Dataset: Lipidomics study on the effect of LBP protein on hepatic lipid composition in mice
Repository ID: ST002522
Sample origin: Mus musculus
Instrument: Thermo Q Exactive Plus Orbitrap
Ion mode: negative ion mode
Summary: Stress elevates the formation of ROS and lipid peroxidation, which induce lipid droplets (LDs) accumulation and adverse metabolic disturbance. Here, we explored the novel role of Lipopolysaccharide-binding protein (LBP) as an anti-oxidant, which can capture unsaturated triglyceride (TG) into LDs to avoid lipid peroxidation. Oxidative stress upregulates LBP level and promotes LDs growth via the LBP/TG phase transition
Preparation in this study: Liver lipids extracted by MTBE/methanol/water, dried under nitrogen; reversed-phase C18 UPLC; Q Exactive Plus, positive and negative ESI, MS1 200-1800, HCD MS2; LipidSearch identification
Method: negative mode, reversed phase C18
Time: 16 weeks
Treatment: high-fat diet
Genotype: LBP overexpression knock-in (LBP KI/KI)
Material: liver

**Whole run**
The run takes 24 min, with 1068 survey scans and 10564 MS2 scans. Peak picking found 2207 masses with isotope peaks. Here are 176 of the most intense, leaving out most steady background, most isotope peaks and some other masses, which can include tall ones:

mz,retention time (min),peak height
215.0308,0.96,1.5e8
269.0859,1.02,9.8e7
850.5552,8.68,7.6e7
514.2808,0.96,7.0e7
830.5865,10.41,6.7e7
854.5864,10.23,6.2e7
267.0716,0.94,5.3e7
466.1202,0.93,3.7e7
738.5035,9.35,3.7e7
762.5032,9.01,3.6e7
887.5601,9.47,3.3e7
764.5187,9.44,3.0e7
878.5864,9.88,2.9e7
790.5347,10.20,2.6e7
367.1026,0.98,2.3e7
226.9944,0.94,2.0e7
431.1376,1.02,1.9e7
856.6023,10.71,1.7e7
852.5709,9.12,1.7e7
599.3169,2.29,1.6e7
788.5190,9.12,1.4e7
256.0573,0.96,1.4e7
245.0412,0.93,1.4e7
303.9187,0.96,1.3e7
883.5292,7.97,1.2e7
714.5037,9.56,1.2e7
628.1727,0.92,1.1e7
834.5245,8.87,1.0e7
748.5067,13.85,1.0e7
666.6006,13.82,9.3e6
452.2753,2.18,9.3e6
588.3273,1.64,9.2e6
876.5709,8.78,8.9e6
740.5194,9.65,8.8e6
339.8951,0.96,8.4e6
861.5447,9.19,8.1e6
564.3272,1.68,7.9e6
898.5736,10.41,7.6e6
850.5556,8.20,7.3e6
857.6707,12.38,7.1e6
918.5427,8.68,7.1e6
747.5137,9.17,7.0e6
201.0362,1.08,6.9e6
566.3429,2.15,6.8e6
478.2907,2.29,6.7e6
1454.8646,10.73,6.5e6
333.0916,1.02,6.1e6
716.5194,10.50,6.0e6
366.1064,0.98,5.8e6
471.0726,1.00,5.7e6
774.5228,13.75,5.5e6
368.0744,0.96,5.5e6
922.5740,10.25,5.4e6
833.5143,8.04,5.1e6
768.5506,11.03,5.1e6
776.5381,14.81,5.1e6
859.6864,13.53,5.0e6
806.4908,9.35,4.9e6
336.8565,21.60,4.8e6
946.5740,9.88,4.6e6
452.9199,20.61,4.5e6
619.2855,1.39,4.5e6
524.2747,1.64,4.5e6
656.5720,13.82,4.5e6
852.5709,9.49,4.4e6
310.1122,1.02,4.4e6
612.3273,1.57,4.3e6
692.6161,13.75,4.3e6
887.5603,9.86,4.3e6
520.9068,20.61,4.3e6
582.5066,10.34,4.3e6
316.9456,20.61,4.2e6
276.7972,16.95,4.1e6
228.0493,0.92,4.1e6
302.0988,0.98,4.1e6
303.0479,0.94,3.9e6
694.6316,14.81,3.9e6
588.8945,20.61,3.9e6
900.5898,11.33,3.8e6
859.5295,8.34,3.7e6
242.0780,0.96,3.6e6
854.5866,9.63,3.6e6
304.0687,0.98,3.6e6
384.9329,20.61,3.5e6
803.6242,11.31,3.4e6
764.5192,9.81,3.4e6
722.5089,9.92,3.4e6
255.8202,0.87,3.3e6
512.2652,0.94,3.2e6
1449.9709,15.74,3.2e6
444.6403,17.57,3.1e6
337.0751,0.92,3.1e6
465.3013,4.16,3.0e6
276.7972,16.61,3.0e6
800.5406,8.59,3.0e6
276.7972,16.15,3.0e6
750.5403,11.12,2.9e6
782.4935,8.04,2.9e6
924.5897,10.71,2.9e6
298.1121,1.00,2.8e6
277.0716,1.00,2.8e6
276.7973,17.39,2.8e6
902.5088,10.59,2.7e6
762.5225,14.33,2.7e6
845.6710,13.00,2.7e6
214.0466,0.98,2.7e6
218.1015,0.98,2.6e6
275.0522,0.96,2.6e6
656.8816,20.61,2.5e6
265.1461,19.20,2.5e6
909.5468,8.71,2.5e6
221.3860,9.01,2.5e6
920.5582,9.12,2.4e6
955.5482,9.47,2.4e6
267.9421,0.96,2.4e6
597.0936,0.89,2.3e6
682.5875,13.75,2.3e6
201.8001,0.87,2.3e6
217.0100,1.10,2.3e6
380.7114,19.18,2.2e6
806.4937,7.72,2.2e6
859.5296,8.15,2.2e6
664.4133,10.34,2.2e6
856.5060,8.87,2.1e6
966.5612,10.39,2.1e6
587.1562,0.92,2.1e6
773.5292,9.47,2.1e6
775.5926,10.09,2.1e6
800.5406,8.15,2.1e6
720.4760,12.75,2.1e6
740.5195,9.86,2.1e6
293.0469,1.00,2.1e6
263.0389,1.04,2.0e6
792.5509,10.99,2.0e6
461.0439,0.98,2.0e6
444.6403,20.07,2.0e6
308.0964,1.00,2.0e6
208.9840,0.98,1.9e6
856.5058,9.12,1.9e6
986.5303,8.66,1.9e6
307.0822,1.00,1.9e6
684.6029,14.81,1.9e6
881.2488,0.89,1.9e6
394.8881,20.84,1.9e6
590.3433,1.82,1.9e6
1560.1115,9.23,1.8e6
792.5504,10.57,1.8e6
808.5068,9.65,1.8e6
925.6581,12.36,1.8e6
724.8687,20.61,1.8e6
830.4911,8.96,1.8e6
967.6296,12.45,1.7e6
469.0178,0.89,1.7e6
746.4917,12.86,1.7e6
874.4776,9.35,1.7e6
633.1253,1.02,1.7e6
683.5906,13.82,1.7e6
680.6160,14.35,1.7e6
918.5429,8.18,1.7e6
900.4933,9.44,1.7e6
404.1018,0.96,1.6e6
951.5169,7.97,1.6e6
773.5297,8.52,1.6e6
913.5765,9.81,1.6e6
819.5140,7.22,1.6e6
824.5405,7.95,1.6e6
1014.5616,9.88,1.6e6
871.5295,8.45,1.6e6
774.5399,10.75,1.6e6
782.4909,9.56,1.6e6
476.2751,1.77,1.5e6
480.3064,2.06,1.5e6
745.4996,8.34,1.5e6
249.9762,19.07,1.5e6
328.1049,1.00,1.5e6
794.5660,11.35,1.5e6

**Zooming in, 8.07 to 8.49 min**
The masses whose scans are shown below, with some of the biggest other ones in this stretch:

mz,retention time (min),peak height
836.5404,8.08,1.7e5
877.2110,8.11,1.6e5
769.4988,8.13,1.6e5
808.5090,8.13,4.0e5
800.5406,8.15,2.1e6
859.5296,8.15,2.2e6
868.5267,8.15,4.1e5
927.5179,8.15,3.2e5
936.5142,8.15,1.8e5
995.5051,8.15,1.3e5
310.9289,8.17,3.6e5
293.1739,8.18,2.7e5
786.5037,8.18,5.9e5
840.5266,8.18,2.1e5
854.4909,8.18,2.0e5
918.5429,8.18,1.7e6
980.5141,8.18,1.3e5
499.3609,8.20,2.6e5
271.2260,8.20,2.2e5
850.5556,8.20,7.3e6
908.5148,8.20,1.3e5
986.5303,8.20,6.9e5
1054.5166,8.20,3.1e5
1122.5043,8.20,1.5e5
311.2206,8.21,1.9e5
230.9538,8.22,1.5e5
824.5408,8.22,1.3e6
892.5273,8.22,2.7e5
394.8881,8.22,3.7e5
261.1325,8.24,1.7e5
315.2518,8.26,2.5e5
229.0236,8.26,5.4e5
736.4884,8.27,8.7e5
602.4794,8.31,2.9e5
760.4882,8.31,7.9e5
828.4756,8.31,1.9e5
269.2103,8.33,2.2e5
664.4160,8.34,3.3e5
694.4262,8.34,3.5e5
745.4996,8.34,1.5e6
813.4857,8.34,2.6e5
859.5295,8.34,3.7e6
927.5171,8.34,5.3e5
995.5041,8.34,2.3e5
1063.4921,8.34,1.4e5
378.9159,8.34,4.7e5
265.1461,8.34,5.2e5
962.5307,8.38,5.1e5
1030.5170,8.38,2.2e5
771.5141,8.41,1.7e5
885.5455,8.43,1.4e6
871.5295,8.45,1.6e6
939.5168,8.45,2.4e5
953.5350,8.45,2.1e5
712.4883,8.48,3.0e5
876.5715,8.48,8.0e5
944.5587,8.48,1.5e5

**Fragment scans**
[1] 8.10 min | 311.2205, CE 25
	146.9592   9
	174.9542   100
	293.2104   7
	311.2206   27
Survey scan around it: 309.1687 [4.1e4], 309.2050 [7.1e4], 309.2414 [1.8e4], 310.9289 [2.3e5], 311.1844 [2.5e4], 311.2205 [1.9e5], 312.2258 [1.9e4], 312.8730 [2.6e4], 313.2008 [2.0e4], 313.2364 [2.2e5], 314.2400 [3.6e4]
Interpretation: Tentative composition C18H31O4-. Some main peaks are unassigned, so the spectrum may be mixed. The spectrum may be mixed.

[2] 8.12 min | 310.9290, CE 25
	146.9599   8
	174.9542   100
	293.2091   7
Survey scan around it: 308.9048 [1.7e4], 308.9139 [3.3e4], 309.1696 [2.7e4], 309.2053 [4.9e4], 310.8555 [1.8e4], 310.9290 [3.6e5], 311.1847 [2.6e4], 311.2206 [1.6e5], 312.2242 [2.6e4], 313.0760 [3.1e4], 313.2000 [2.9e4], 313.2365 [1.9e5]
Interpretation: Likely inorganic or metal-containing ion. (p = 0.80)

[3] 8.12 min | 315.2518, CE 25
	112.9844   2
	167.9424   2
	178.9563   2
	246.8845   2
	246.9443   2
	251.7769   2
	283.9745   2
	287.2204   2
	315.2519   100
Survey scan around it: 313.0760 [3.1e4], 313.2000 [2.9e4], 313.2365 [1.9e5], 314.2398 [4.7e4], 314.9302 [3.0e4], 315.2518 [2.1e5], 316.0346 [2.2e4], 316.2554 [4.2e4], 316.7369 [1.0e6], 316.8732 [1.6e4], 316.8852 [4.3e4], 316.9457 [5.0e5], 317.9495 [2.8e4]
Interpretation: The ion is C18H35O4-. A better scan would help confirm this.

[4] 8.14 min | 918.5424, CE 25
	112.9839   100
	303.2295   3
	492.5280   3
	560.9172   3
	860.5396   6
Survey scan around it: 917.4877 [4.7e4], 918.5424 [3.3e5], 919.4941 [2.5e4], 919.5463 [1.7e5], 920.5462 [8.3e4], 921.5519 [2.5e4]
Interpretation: Tentative composition C48H82NNaO12P-. This ion alone may not settle the call. (p = 0.89).
Annotated peaks: 860.5396 C48H79NO10P-; 112.9839 C2H2NaO4-

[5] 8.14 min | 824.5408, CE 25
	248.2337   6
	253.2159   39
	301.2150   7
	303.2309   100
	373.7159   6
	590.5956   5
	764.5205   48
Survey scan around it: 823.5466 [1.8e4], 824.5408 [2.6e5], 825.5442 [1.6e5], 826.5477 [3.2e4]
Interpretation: PC 16:1_20:4, C44H78NO8P, [M+HCOO]-; phosphatidylcholine by its class-specific fragments. Chain lengths come from the fragments; sn-positions and double-bond positions are open.
Annotated peaks: 303.2309 C20H31O2-; 301.2150 C20H29O2-; 253.2159 C16H29O2-

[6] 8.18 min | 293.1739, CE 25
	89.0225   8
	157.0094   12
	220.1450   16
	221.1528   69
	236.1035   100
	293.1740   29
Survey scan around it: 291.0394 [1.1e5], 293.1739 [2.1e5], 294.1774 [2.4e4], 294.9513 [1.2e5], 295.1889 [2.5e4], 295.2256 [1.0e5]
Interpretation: Likely formula C17H26O4 ([M-H]-, ion C17H25O4-). (p = 0.98).
Annotated peaks: 293.1740 C17H25O4- (precursor); 236.1035 C13H16O4-•; 221.1528 C14H21O2-; 220.1450 C14H20O2-•
Chance of each structure for C17H26O4 [M-H]-: CC(C)(C)C1=CC(O)(CCC(=O)O)C=C(C(C)(C)C)C1=O (0.37); CCOC(=O)C1=CC(O)(C(C)(C)C)C(=O)C(C(C)(C)C)=C1 (0.04); (3,5-ditert-butyl-4-hydroxyphenyl) 3-hydroxypropanoate, CC(C)(C)c1cc(OC(=O)CCO)cc(C(C)(C)C)c1O (0.04); other (0.55)

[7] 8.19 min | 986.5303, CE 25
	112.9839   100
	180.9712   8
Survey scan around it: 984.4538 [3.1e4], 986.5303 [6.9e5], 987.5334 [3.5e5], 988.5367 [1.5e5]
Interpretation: Tentative composition C51H82NNaO14P-. This ion alone may not settle the call. (p = 0.59).
Annotated peaks: 112.9839 C2H2NaO4-

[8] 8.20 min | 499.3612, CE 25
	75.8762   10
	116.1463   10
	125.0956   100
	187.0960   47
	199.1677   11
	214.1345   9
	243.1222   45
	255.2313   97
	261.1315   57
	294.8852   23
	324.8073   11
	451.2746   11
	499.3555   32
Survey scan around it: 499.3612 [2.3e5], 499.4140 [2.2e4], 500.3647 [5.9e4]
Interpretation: The ion is C28H51O7-. (p = 1.00).
Annotated peaks: 499.3555 C28H51O7- (precursor); 261.1315 C12H21O6-; 255.2313 C16H31O2-; 243.1222 C12H19O5-; 187.0960 C9H15O4-; 125.0956 C8H13O-

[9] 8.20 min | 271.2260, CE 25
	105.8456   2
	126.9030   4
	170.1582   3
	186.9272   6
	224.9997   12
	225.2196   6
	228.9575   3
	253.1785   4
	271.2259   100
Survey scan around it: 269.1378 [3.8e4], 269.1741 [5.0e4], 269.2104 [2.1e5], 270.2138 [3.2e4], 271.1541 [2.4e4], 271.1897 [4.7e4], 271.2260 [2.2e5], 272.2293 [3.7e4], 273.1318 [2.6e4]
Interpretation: The ion is C16H31O3-. A better scan would help confirm this.

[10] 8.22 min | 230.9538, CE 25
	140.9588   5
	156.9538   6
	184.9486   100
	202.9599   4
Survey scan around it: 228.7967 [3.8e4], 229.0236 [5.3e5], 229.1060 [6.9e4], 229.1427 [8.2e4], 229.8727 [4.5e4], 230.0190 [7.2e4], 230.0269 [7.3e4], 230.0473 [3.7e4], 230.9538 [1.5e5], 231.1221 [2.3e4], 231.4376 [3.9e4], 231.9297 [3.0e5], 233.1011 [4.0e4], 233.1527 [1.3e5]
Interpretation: Likely inorganic or metal-containing ion. (p = 0.80)

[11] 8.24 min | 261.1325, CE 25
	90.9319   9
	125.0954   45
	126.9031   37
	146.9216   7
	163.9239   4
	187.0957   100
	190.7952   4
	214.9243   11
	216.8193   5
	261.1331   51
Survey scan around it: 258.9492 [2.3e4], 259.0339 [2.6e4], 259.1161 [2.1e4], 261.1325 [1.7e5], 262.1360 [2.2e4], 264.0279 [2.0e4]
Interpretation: The ion is C12H21O6-. (p = 0.96). Likely class: Hydroxy acids and derivatives. A better scan would help confirm this.
Annotated peaks: 261.1331 C12H21O6- (precursor); 187.0957 C9H15O4-; 125.0954 C8H13O-

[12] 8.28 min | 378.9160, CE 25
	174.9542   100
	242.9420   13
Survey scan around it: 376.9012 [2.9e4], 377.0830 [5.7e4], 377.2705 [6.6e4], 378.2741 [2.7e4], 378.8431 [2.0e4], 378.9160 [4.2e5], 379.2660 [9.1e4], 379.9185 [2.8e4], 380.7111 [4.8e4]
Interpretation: Likely inorganic or metal-containing ion. (p = 0.80)

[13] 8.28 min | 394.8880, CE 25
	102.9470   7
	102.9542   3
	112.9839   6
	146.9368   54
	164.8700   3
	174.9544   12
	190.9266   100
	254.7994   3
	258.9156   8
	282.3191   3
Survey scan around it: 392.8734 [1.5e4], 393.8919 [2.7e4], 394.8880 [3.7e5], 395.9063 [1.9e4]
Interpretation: Likely inorganic or metal-containing ion. (p = 0.80)

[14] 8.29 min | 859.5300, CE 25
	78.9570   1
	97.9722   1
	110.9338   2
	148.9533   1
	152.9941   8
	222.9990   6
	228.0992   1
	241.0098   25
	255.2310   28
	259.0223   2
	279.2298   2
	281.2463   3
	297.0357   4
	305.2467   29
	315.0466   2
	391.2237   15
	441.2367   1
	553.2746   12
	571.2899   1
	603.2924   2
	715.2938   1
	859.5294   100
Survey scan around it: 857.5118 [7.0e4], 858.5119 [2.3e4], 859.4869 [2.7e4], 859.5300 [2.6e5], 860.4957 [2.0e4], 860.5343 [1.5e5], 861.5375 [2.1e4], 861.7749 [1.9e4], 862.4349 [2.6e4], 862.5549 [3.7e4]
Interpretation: Level 3: PI 16:0_20:3 | C45H81O13P | [M-H]-.
Annotated peaks: 859.5294 C45H80O13P- (precursor); 553.2746 C25H46O11P-; 441.2367 C23H38O6P-; 315.0466 C9H16O10P-; 305.2467 C20H33O2-; 297.0357 C9H14O9P-; 281.2463 C18H33O2-; 279.2298 C18H31O2-; 259.0223 C13H7O6-; 255.2310 C16H31O2-; 241.0098 C6H10O8P-; 222.9990 C6H8O7P-; 152.9941 C3H6O5P-

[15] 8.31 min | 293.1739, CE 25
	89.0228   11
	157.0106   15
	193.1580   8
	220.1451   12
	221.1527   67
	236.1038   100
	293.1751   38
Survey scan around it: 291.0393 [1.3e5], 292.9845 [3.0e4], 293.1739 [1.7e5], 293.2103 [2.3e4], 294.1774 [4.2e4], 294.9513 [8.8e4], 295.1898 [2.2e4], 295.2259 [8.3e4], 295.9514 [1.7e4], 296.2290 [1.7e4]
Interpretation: Likely formula C17H26O4 ([M-H]-, ion C17H25O4-). (p = 0.97).
Annotated peaks: 293.1751 C17H25O4- (precursor); 236.1038 C13H16O4-•; 221.1527 C14H21O2-; 220.1451 C14H20O2-•; 193.1580 C13H21O-; 89.0228 C3H5O3-
Chance of each structure for C17H26O4 [M-H]-: CC(C)(C)C1=CC(O)(CCC(=O)O)C=C(C(C)(C)C)C1=O (0.36); CCOC(=O)C1=CC(O)(C(C)(C)C)C(=O)C(C(C)(C)C)=C1 (0.04); (3,5-ditert-butyl-4-hydroxyphenyl) 3-hydroxypropanoate, CC(C)(C)c1cc(OC(=O)CCO)cc(C(C)(C)C)c1O (0.04); other (0.56)

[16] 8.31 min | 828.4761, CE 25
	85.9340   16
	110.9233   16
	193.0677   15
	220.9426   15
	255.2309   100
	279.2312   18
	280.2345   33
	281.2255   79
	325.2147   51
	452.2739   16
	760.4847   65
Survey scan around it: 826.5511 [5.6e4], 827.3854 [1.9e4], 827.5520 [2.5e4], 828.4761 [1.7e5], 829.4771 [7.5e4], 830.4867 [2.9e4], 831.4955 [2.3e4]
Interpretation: Tentative composition C44H72NNaO10P-. This ion alone may not settle the call. (p = 0.52).
Annotated peaks: 325.2147 C22H29O2-; 281.2255 C21H29-; 279.2312 C18H31O2-; 255.2309 C16H31O2-

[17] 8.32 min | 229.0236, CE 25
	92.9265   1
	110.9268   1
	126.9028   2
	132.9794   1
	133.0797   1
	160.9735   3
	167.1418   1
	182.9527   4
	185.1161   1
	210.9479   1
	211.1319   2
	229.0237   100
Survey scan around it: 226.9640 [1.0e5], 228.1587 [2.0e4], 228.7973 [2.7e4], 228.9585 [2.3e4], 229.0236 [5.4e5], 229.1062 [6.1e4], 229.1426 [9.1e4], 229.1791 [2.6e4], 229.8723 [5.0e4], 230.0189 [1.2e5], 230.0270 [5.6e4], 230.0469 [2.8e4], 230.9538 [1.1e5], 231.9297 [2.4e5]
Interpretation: Likely inorganic or metal-containing ion. (p = 0.80)

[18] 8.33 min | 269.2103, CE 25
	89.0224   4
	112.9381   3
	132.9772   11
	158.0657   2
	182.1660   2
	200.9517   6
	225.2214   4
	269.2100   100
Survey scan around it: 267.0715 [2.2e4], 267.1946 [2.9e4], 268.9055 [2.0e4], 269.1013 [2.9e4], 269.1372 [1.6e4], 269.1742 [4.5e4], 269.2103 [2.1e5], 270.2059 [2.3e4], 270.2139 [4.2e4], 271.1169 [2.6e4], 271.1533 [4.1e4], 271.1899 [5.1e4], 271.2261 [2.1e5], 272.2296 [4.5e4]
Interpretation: The ion is C16H29O3-. A better scan would help confirm this.

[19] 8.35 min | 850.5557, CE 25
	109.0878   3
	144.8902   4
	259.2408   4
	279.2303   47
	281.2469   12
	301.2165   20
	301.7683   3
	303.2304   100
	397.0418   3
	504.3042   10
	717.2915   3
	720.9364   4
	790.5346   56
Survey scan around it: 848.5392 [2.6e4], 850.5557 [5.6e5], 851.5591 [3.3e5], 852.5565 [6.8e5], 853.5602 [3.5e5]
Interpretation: Fragments are those of a phosphatidylcholine. Mass fits PC 18:2_20:4, C46H80NO8P, as [M+HCOO]-.
Annotated peaks: 790.5346 C45H77NO8P-; 504.3042 C25H47NO7P-; 303.2304 C20H31O2-; 281.2469 C18H33O2-; 279.2303 C18H31O2-; 259.2408 C19H31-

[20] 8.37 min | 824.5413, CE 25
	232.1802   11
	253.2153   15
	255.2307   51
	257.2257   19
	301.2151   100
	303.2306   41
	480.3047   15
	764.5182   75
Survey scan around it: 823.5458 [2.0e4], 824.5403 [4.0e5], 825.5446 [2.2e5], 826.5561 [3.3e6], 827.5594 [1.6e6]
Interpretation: Fragments are those of a phosphatidylcholine. Mass fits PC 16:0_20:5, C44H78NO8P, as [M+HCOO]-.
Annotated peaks: 764.5182 C43H75NO8P-; 480.3047 C23H47NO7P-; 303.2306 C20H31O2-; 301.2151 C20H29O2-; 257.2257 C19H29-; 255.2307 C16H31O2-; 253.2153 C16H29O2-

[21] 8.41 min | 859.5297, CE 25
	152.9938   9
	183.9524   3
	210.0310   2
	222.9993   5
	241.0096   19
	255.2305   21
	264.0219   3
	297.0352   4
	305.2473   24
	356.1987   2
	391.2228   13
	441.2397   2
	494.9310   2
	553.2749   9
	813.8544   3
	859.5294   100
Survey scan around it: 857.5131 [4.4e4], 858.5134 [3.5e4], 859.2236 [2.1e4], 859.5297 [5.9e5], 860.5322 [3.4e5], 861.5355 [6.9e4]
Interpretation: Fragments are those of a phosphatidylinositol. Mass fits PI 16:0_20:3, C45H81O13P, as [M-H]-.
Annotated peaks: 859.5294 C45H80O13P- (precursor); 553.2749 C25H46O11P-; 441.2397 C30H33O3-; 391.2228 C19H36O6P-; 297.0352 C9H14O9P-; 255.2305 C16H31O2-; 241.0096 C6H10O8P-; 222.9993 C6H8O7P-; 152.9938 C3H6O5P-

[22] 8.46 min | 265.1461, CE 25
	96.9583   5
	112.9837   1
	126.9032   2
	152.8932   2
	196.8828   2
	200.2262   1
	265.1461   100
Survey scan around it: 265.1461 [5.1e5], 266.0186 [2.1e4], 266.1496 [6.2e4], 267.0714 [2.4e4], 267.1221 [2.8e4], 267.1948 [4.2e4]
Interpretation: Likely inorganic or metal-containing ion. (p = 0.80)

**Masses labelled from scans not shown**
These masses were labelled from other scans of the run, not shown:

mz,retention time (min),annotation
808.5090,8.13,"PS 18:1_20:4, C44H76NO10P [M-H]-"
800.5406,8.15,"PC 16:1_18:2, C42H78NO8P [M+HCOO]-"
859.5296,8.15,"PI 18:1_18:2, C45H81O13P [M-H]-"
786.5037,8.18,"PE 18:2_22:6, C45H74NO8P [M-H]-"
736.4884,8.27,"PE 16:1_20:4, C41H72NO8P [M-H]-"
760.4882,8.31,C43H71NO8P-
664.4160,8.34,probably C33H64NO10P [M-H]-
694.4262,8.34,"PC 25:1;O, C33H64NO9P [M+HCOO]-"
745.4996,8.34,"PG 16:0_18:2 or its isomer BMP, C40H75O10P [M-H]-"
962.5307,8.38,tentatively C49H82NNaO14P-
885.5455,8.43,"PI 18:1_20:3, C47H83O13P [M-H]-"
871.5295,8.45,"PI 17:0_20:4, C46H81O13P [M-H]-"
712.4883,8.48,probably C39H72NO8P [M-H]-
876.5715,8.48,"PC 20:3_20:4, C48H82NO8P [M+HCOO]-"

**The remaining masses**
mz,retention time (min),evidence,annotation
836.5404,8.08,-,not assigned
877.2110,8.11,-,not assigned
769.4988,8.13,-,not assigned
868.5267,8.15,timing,probably [M+HCOO+HCOONa]- of the molecule that gives 800.5406 (PC 16:1_18:2)
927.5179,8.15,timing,probably [M-H+HCOONa]- of the molecule that gives 859.5296 (PI 18:1_18:2)
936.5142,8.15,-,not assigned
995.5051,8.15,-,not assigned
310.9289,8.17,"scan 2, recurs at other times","probably an inorganic or metal-containing ion (perhaps background, or a peak's tail)"
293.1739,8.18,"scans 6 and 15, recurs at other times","probably C17H26O4 [M-H]- (perhaps background, or a peak's tail)"
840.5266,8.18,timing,probably [M+Cl]- of the molecule that gives 850.5556 (PC 18:2_20:4)
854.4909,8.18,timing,probably [M-H+HCOONa]- of the molecule that gives 786.5037 (PE 18:2_22:6)
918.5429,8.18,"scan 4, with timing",probably [M+HCOO+HCOONa]- of the molecule that gives 850.5556 (PC 18:2_20:4)
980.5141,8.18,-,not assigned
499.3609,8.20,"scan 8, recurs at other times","C28H51O7- (perhaps background, or a peak's tail)"
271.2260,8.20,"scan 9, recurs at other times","probably C16H31O3- (perhaps background, or a peak's tail)"
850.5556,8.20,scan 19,"PC 18:2_20:4, C46H80NO8P [M+HCOO]-"
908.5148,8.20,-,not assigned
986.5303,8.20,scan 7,tentatively C51H82NNaO14P-
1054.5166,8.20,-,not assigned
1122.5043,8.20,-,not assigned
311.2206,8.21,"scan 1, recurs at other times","tentatively C18H31O4- (the spectrum may be mixed) (perhaps background, or a peak's tail)"
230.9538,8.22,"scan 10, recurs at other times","probably an inorganic or metal-containing ion (perhaps background, or a peak's tail)"
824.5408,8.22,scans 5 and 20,"PC 16:1_20:4, C44H78NO8P [M+HCOO]-"
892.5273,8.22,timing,probably [M+HCOO+HCOONa]- of the molecule that gives 824.5408 (PC 16:1_20:4)
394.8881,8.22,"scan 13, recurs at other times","probably an inorganic or metal-containing ion (perhaps background, or a peak's tail)"
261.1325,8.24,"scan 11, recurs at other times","probably C12H21O6- (perhaps background, or a peak's tail)"
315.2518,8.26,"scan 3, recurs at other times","probably C18H35O4- (perhaps background, or a peak's tail)"
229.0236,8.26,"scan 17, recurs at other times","probably an inorganic or metal-containing ion (perhaps background, or a peak's tail)"
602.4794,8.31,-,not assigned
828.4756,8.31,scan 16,tentatively C44H72NNaO10P-
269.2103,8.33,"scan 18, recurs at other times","probably C16H29O3- (perhaps background, or a peak's tail)"
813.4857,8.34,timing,probably [M-H+HCOONa]- of the molecule that gives 745.4996 (PG 16:0_18:2 or its isomer BMP)
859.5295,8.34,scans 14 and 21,"PI 16:0_20:3, C45H81O13P [M-H]-"
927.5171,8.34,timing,probably [M-H+HCOONa]- of the molecule that gives 859.5295 (PI 16:0_20:3)
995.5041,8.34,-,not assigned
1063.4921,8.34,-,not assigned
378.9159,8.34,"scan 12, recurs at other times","probably an inorganic or metal-containing ion (perhaps background, or a peak's tail)"
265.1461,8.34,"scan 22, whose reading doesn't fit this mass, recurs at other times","not assigned (perhaps background, or a peak's tail)"
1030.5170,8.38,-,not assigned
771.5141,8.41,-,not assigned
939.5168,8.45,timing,probably [M-H+HCOONa]- of the molecule that gives 871.5295 (PI 17:0_20:4)
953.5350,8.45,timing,probably [M-H+CH3COONa]- of the molecule that gives 871.5295 (PI 17:0_20:4)
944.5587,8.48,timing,probably [M+HCOO+HCOONa]- of the molecule that gives 876.5715 (PC 20:3_20:4)

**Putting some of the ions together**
- At 8.15 min, 2 masses probably come from one molecule, PI 18:1_18:2 (C45H81O13P): 859.5296 [M-H]- and 927.5179 [M-H+HCOONa]-.
- At 8.15 min, 2 masses probably come from one molecule, PC 16:1_18:2 (C42H78NO8P): 800.5406 [M+HCOO]- and 868.5267 [M+HCOO+HCOONa]-.
- At 8.18 min, 2 masses probably come from one molecule, PE 18:2_22:6 (C45H74NO8P): 786.5037 [M-H]- and 854.4909 [M-H+HCOONa]-.
- At 8.20 min, 3 masses probably come from one molecule, PC 18:2_20:4 (C46H80NO8P): 850.5556 [M+HCOO]-, 840.5266 [M+Cl]- and 918.5429 [M+HCOO+HCOONa]-.
- At 8.22 min, 2 masses probably come from one molecule, PC 16:1_20:4 (C44H78NO8P): 824.5408 [M+HCOO]- and 892.5273 [M+HCOO+HCOONa]-.
- At 8.34 min, 2 masses probably come from one molecule, PI 16:0_20:3 (C45H81O13P): 859.5295 [M-H]- and 927.5171 [M-H+HCOONa]-.
- At 8.34 min, 2 masses probably come from one molecule, PG 16:0_18:2 or its isomer BMP (C40H75O10P): 745.4996 [M-H]- and 813.4857 [M-H+HCOONa]-.
- At 8.45 min, 3 masses probably come from one molecule, PI 17:0_20:4 (C46H81O13P): 871.5295 [M-H]-, 939.5168 [M-H+HCOONa]- and 953.5350 [M-H+CH3COONa]-.
- At 8.48 min, 2 masses probably come from one molecule, PC 20:3_20:4 (C48H82NO8P): 876.5715 [M+HCOO]- and 944.5587 [M+HCOO+HCOONa]-.